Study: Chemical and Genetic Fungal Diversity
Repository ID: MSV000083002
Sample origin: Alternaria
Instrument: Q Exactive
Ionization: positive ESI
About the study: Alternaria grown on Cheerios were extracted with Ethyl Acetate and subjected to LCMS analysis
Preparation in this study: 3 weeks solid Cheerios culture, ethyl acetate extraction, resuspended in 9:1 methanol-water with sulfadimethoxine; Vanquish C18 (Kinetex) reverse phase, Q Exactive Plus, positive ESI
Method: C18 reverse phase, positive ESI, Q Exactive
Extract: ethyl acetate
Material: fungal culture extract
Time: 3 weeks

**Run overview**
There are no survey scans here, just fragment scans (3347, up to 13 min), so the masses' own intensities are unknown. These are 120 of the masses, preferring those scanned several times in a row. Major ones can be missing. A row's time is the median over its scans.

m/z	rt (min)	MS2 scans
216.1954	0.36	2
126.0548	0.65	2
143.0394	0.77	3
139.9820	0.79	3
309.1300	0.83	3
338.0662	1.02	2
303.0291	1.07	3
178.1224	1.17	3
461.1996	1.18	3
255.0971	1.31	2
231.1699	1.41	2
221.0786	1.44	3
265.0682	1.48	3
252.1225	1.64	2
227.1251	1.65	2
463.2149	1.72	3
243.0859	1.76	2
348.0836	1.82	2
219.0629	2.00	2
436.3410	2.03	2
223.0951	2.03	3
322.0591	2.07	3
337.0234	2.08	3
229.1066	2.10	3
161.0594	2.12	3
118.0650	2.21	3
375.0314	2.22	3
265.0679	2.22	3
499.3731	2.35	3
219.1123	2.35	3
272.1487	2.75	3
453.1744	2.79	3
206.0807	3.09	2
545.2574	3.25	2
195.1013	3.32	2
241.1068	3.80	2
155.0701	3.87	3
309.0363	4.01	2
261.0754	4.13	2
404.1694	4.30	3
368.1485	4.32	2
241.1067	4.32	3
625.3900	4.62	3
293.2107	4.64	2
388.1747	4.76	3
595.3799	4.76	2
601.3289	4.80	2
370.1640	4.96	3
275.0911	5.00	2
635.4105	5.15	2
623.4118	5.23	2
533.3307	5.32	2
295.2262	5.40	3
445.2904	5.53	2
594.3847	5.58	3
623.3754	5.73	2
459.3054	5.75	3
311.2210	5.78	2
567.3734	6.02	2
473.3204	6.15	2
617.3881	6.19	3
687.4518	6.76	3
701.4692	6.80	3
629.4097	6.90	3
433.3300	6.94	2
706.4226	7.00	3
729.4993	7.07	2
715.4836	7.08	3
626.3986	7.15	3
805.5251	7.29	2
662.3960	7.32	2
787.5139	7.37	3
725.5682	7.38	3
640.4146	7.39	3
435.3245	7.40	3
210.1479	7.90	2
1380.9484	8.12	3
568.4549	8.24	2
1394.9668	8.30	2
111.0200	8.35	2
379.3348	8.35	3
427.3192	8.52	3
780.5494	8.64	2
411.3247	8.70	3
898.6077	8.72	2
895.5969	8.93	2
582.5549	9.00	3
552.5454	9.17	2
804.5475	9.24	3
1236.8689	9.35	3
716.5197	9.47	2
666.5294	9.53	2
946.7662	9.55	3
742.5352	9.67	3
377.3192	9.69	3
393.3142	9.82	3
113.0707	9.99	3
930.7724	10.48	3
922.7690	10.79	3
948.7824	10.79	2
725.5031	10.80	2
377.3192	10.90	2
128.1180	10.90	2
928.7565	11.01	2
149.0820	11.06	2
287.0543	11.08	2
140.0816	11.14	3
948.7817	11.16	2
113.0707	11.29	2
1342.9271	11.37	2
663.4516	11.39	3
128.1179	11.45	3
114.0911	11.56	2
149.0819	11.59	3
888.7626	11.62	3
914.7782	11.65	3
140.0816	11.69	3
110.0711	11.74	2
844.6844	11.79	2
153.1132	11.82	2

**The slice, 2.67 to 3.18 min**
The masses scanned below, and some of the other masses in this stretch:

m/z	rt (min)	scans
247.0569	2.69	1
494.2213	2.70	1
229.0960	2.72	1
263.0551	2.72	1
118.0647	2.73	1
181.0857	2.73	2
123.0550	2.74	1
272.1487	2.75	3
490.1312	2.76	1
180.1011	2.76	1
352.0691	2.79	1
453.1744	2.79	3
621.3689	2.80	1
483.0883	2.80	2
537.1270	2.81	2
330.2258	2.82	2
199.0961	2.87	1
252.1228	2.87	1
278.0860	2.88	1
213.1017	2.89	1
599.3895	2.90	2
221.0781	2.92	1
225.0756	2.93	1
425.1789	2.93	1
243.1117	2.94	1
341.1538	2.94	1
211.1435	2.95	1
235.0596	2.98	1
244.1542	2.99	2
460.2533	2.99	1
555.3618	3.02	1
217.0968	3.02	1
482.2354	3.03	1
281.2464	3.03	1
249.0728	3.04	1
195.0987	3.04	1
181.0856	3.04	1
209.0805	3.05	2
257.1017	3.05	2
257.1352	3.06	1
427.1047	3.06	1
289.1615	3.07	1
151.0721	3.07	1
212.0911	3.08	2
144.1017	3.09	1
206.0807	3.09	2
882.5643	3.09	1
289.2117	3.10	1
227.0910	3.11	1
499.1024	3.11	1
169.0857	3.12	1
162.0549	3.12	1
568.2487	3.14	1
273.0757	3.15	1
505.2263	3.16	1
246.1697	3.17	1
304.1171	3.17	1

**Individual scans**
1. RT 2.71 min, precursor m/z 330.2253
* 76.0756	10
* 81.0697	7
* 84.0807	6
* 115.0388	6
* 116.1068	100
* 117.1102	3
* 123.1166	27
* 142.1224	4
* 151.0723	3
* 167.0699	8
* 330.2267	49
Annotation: Ion C17H32NO5+, likely [M+H]+ of C17H31NO5; structure open. Likely class: Fatty Acyls.
Peak formulas, by exact mass:
- 76.0756: C3H10NO+
- 81.0697: C6H9+
- 84.0807: C5H10N+
- 115.0388: C5H7O3+
- 116.1068: C6H14NO+
- 123.1166: C9H15+
- 142.1224: C8H16NO+
- 167.0699: C9H11O3+
- 330.2267: C17H32NO5+ (precursor)
Chance of each structure for C17H31NO5 [M+H]+:
- 0.09 COCCN1C(C)(C)CC(OC(=O)CCCC(=O)O)CC1(C)C (in silico)
- 0.06 COCCN1C(C)(C)CC(OC(=O)CCC(=O)OC)CC1(C)C (in silico)
- 0.85 other

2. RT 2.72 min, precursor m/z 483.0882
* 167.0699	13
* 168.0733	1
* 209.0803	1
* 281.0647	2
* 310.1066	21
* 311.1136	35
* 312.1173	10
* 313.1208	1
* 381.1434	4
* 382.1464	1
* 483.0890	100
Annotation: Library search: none. Candidate ion formulas, none certain: C20H23N2O8S2+, score 0.29.

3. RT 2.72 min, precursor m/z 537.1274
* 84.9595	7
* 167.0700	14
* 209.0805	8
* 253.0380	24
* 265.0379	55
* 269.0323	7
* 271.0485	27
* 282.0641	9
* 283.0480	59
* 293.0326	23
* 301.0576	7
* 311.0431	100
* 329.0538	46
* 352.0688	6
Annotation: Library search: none. Candidate ion formulas, none certain: C22H25N4O10S+, score 0.14.

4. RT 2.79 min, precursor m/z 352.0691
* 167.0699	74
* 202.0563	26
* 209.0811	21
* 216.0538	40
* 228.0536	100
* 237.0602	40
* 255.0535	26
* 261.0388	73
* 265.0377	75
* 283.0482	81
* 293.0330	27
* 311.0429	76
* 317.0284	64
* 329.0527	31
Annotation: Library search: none. Formula: undetermined.

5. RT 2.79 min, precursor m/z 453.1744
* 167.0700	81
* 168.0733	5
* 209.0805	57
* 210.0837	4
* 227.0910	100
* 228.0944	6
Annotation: Best ion formula, uncertain: C22H29O10+.
Peak formulas, by exact mass:
- 167.0700: C9H11O3+
- 209.0805: C11H13O4+
- 227.0910: C11H15O5+

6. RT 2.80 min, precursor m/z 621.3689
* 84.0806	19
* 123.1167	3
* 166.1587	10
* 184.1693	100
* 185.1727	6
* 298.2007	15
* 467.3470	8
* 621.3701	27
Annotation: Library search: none. Candidate ion formulas, none certain: C28H53N4O11+, score 0.11. By mass alone: 166.1587 C11H20N+, 84.0806 C5H10N+. Possible markers: 84.0806 (lysine or pipecolate immonium).

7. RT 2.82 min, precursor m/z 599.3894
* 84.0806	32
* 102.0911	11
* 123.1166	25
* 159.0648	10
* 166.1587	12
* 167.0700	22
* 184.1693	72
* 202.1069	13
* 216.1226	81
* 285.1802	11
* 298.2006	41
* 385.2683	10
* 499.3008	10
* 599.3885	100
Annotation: Best ion formula, uncertain: C31H55N2O9+.
Peak formulas, by exact mass:
- 84.0806: C5H10N+
- 102.0911: C5H12NO+
- 123.1166: C9H15+
- 159.0648: C7H11O4+
- 166.1587: C11H20N+
- 167.0700: C9H11O3+
- 184.1693: C11H22NO+
- 202.1069: C9H16NO4+
- 216.1226: C10H18NO4+
- 285.1802: C14H25N2O4+
- 298.2006: C16H28NO4+
- 385.2683: C20H37N2O5+
- 499.3008: C25H43N2O8+
- 599.3885: C31H55N2O9+ (precursor)

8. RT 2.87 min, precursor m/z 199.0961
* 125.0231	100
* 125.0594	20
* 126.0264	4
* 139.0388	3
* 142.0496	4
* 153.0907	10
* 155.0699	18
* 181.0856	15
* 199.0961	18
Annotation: Composition C10H15O4+; not identified further. Likely class: Pyrans.
Peak formulas, by exact mass:
- 125.0231: C6H5O3+ (loss of C4H10O)
- 125.0594: C7H9O2+ (loss of C3H6O2)
- 153.0907: C9H13O2+ (loss of CH2O2)
- 155.0699: C8H11O3+ (loss of C2H4O)
- 181.0856: C10H13O3+ (loss of H2O)
- 199.0961: C10H15O4+ (precursor)

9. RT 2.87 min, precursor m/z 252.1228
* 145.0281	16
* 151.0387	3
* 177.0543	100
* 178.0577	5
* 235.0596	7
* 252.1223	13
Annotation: Composition C13H18NO4+; not identified further.
Peak formulas, by exact mass:
- 177.0543: C10H9O3+ (loss of C3H9NO)
- 252.1223: C13H18NO4+ (precursor)

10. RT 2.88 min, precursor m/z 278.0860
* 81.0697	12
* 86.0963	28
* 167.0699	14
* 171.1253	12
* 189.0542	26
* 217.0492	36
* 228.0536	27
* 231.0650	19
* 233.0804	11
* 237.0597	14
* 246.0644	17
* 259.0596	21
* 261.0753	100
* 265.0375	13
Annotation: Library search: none. Formula: undetermined. By mass alone: 86.0963 C5H12N+, 81.0697 C6H9+. Possible markers: 86.0963 (leucine or isoleucine immonium).

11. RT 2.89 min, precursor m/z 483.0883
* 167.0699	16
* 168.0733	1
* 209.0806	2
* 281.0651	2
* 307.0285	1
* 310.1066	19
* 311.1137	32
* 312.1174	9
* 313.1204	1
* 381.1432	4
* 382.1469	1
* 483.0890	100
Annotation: Best ion formula, uncertain: C20H23N2O8S2+. This ion alone may not settle the call.

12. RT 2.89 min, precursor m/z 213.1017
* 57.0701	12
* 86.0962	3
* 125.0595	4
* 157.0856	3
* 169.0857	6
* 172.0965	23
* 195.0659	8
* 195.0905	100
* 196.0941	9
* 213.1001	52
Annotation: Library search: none. Candidate ion formulas, none certain: C13H13N2O+, score 0.90. If right, neutral C13H12N2O, [M+H]+. Precursor loses H2O to 195.0905. By mass alone: 57.0701 C4H9+.

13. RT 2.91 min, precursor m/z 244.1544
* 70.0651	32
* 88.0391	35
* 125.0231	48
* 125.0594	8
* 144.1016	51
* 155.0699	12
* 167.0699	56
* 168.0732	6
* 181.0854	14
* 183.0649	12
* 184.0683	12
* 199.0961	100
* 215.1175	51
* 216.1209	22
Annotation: Best ion formula, uncertain: C12H22NO4+.
Peak formulas, by exact mass:
- 125.0231: C6H5O3+
- 125.0594: C7H9O2+
- 155.0699: C8H11O3+ (loss of C4H11NO)
- 167.0699: C9H11O3+
- 181.0854: C10H13O3+
- 199.0961: C10H15O4+ (loss of C2H7N)

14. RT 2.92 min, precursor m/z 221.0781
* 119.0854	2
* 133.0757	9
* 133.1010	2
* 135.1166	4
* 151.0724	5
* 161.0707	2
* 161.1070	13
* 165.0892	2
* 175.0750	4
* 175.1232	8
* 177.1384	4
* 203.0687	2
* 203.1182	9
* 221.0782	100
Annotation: Best ion formula, uncertain: C10H14NaO4+. This scan alone may not settle the call.

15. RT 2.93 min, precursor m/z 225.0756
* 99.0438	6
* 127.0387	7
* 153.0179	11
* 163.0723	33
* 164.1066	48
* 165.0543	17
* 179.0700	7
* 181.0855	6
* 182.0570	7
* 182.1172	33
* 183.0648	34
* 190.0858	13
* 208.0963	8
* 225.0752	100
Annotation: Best ion formula, uncertain: C11H13O5+.

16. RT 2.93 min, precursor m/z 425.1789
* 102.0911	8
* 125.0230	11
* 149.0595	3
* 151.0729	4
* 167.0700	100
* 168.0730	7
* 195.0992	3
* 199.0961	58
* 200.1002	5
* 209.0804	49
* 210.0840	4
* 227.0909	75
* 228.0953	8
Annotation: Best ion formula, uncertain: C21H29O9+.
Peak formulas, by exact mass:
- 125.0230: C6H5O3+
- 167.0700: C9H11O3+
- 199.0961: C10H15O4+
- 209.0804: C11H13O4+
- 227.0909: C11H15O5+
Chance of each structure for C21H28O9 [M+H]+:
- 0.07 COc1cc(C(O)C(CO)Oc2c(OC)cc(CC(O)CO)cc2OC)ccc1O
- 0.04 COc1cc(CC(CO)Oc2c(OC)cc(C(O)C(O)CO)cc2OC)ccc1O
- 0.89 other

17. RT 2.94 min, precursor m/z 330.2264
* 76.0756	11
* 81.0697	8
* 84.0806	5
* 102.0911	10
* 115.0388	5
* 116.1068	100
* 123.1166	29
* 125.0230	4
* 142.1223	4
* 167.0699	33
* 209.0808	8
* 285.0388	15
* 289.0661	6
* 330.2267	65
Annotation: Ion C17H32NO5+, likely [M+H]+ of C17H31NO5; structure open. Likely class: Fatty Acyls.
Peak formulas, by exact mass:
- 76.0756: C3H10NO+
- 81.0697: C6H9+
- 84.0806: C5H10N+
- 102.0911: C5H12NO+
- 115.0388: C5H7O3+
- 116.1068: C6H14NO+
- 123.1166: C9H15+
- 142.1223: C8H16NO+
- 167.0699: C9H11O3+
- 330.2267: C17H32NO5+ (precursor)
Chance of each structure for C17H31NO5 [M+H]+:
- 0.09 COCCN1C(C)(C)CC(OC(=O)CCCC(=O)O)CC1(C)C (in silico)
- 0.06 COCCN1C(C)(C)CC(OC(=O)CCC(=O)OC)CC1(C)C (in silico)
- 0.85 other

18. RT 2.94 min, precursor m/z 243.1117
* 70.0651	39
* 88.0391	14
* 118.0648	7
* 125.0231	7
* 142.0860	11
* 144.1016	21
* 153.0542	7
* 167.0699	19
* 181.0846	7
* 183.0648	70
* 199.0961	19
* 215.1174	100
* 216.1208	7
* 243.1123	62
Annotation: Ion C14H15N2O2+, likely [M+H]+ of C14H14N2O2; structure open.
Peak formulas, by exact mass:
- 70.0651: C4H8N+
- 88.0391: C3H6NO2+
- 118.0648: C8H8N+
- 215.1174: C13H15N2O+ (loss of CO)
- 243.1123: C14H15N2O2+ (precursor)
Chance of each structure:
- 0.31 O=C1NC(=Cc2ccccc2)C(=O)N2CCCC12 as [M+H]+
- 0.07 O=C1NC(C(O)c2ccccc2)C(=O)N2CCCC12 as [M+H-H2O]+
- 0.05 cyclo(tyrosyl-prolyl), O=C1NC(Cc2ccc(O)cc2)C(=O)N2CCCC12 as [M+H-H2O]+
- 0.57 other

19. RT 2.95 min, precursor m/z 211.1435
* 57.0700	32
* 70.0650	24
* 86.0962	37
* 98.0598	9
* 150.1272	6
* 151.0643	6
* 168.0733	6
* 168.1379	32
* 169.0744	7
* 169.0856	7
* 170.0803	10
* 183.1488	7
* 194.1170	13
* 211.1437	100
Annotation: Composition C11H19N2O2+; not identified further.
Peak formulas, by exact mass:
- 57.0700: C4H9+
- 70.0650: C4H8N+
- 86.0962: C5H12N+
- 98.0598: C5H8NO+
- 150.1272: C10H16N+ (loss of CH3NO2)
- 168.1379: C10H18NO+ (loss of HNCO)
- 183.1488: C10H19N2O+ (loss of CO)
- 194.1170: C11H16NO2+ (loss of NH3)
- 211.1437: C11H19N2O2+ (precursor)

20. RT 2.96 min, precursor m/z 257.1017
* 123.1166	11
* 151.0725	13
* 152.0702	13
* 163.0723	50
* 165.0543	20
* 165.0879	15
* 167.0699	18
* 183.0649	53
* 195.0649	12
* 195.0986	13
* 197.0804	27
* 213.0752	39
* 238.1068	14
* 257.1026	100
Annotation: Best ion formula, uncertain: C12H17O6+. This scan alone may not settle the call.
Peak formulas, by exact mass:
- 123.1166: C9H15+
- 165.0543: C9H9O3+ (loss of C3H8O3)
- 167.0699: C9H11O3+ (loss of C3H6O3)
- 183.0649: C9H11O4+ (loss of C3H6O2)
- 195.0649: C10H11O4+ (loss of C2H6O2)
- 197.0804: C10H13O4+ (loss of C2H4O2)
- 213.0752: C10H13O5+ (loss of C2H4O)
- 257.1026: C12H17O6+ (precursor)
Chance of each structure for C12H16O6 [M+H]+:
- 0.11 CC(=O)OCC1OC2CCC1C(C(C)=O)C(=O)O2
- 0.03 CC(=O)OC1CC2OC3C(OC(C)=O)CC2OC13
- 0.86 other

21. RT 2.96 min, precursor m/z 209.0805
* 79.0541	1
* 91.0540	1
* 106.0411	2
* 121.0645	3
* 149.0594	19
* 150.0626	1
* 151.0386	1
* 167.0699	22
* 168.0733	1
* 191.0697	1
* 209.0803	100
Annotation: Composition C11H13O4+; not identified further.
Peak formulas, by exact mass:
- 121.0645: C8H9O+ (loss of C3H4O3)
- 149.0594: C9H9O2+ (loss of C2H4O2)
- 167.0699: C9H11O3+ (loss of C2H2O)
- 191.0697: C11H11O3+ (loss of H2O)
- 209.0803: C11H13O4+ (precursor)

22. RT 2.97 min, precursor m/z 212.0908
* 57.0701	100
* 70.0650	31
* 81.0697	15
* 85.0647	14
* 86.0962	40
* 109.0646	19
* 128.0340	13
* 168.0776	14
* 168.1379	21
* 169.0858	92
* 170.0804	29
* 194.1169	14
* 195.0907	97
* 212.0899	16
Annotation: Composition C10H14NO4+; not identified further.
Peak formulas, by exact mass:
- 57.0701: C4H9+
- 70.0650: C4H8N+
- 81.0697: C6H9+
- 85.0647: C5H9O+
- 109.0646: C7H9O+
- 128.0340: C5H6NO3+ (loss of C5H8O)
- 168.0776: C9H12O3+•
- 169.0858: C9H13O3+ (loss of HNCO)
- 170.0804: C8H12NO3+ (loss of C2H2O)
- 212.0899: C10H14NO4+ (precursor)

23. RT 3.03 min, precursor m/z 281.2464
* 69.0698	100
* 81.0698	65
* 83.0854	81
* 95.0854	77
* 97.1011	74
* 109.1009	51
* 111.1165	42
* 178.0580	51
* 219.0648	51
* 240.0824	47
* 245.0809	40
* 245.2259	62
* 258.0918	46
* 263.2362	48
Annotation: Composition C18H33O2+; not identified further. Likely class: Fatty Acyls.
Peak formulas, by exact mass:
- 69.0698: C5H9+
- 81.0698: C6H9+
- 83.0854: C6H11+
- 95.0854: C7H11+
- 97.1011: C7H13+
- 109.1009: C8H13+
- 111.1165: C8H15+
- 245.2259: C18H29+ (loss of 2 H2O)
- 263.2362: C18H31O+ (loss of H2O)

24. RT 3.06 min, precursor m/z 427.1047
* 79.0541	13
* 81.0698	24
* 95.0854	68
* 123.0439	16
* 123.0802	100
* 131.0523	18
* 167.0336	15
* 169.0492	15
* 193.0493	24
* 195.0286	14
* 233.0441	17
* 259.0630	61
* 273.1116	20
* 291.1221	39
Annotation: Ion C19H23O9S+, likely [M+H]+ of C19H22O9S; structure open. Likely class: Macrolides and analogues.
Peak formulas, by exact mass:
- 79.0541: C6H7+
- 81.0698: C6H9+
- 95.0854: C7H11+
- 123.0439: C7H7O2+
- 123.0802: C8H11O+
- 131.0523: C6H11OS+
- 167.0336: C8H7O4+
- 169.0492: C8H9O4+
- 193.0493: C10H9O4+
- 195.0286: C9H7O5+
- 233.0441: C12H9O5+
- 259.0630: C11H15O5S+
- 273.1116: C16H17O4+
- 291.1221: C16H19O5+
Chance of each structure for C19H22O9S [M+H]+:
- 0.07 CC1CCCC(S(=O)CC(=O)C(=O)O)CC(=O)c2c(O)cc(O)cc2CC(=O)O1 (in silico)
- 0.05 Cyclosulfoxicurvularin, CC1CCCC2C(C(=O)c3c(O)cc(O)cc3CC(=O)O1)C(O)(C(=O)O)C[S+]2[O-]
- 0.88 other

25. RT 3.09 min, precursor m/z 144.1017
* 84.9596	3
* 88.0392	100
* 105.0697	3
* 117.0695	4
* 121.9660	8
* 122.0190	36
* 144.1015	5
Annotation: Composition C7H14NO2+; not identified further.
Peak formulas, by exact mass:
- 88.0392: C3H6NO2+ (loss of C4H8)
- 144.1015: C7H14NO2+ (precursor)

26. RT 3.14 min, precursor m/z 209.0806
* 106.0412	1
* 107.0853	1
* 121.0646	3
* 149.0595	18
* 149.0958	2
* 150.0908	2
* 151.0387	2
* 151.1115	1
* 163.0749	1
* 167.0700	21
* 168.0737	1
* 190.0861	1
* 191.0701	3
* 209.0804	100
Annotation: Composition C11H13O4+; not identified further.
Peak formulas, by exact mass:
- 107.0853: C8H11+
- 121.0646: C8H9O+ (loss of C3H4O3)
- 149.0595: C9H9O2+ (loss of C2H4O2)
- 151.0387: C8H7O3+ (loss of C3H6O)
- 163.0749: C10H11O2+ (loss of CH2O2)
- 167.0700: C9H11O3+ (loss of C2H2O)
- 191.0701: C11H11O3+ (loss of H2O)
- 209.0804: C11H13O4+ (precursor)

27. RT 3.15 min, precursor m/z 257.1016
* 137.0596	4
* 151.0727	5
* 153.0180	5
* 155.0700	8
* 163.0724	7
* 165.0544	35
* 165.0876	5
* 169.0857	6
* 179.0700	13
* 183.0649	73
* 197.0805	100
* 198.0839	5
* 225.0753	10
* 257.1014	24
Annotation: Ion C12H17O6+, likely [M+H]+ of C12H16O6; structure open.
Peak formulas, by exact mass:
- 137.0596: C8H9O2+
- 153.0180: C7H5O4+
- 155.0700: C8H11O3+
- 165.0544: C9H9O3+ (loss of C3H8O3)
- 169.0857: C9H13O3+ (loss of C3H4O3)
- 179.0700: C10H11O3+ (loss of C2H6O3)
- 183.0649: C9H11O4+ (loss of C3H6O2)
- 197.0805: C10H13O4+ (loss of C2H4O2)
- 225.0753: C11H13O5+ (loss of CH4O)
- 257.1014: C12H17O6+ (precursor)

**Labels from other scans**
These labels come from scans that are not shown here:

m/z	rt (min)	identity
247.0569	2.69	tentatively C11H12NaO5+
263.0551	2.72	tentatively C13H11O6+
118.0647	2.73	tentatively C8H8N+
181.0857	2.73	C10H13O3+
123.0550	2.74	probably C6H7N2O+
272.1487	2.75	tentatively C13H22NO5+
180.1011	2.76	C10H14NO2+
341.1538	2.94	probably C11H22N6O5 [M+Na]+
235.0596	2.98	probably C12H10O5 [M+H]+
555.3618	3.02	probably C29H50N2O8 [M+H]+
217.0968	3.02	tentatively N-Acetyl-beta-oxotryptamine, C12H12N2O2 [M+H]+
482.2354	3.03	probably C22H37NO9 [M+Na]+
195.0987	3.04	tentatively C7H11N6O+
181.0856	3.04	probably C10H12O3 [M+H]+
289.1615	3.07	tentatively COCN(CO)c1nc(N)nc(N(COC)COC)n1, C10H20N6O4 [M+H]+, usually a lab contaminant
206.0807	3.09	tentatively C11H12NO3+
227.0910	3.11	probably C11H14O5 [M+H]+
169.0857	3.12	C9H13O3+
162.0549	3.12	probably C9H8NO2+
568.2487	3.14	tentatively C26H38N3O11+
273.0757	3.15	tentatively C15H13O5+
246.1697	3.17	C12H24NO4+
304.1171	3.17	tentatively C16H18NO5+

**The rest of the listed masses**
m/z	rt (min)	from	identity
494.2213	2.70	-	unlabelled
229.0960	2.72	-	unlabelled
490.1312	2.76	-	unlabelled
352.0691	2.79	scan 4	unlabelled
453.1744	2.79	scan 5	tentatively C22H29O10+
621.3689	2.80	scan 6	unlabelled
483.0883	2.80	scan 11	tentatively C20H23N2O8S2+
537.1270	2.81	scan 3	unlabelled
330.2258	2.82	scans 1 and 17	probably C17H31NO5 [M+H]+
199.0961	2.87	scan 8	C10H15O4+
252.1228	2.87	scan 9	C13H18NO4+
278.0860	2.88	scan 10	unlabelled
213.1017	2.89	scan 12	unlabelled
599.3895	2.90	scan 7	tentatively C31H55N2O9+
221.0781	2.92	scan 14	tentatively C10H14NaO4+
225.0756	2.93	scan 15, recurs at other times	tentatively C11H13O5+ (perhaps background, or a peak's tail)
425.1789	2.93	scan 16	tentatively C21H29O9+
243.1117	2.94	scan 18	probably C14H14N2O2 [M+H]+
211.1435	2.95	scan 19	C11H19N2O2+
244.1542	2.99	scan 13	tentatively C12H22NO4+
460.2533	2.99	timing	probably [M+H]+ of the molecule that gives 482.2354 (C22H37NO9)
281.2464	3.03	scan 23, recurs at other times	C18H33O2+ (perhaps background, or a peak's tail)
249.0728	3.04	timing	probably [M+Na]+ of the molecule that gives 227.0910 (C11H14O5)
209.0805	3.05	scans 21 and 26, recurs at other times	C11H13O4+ (perhaps background, or a peak's tail)
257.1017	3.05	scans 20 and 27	probably C12H16O6 [M+H]+
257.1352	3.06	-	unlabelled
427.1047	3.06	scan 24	probably C19H22O9S [M+H]+
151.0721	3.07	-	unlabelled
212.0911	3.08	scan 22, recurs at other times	C10H14NO4+ (perhaps background, or a peak's tail)
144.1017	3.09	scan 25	C7H14NO2+
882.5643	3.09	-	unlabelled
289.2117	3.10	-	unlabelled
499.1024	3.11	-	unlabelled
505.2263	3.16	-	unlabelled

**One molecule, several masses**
- At 3.03 min, 2 masses probably come from one molecule, C22H37NO9: 482.2354 [M+Na]+ and 460.2533 [M+H]+.
- At 3.11 min, 2 masses probably come from one molecule, C11H14O5: 227.0910 [M+H]+ and 249.0728 [M+Na]+.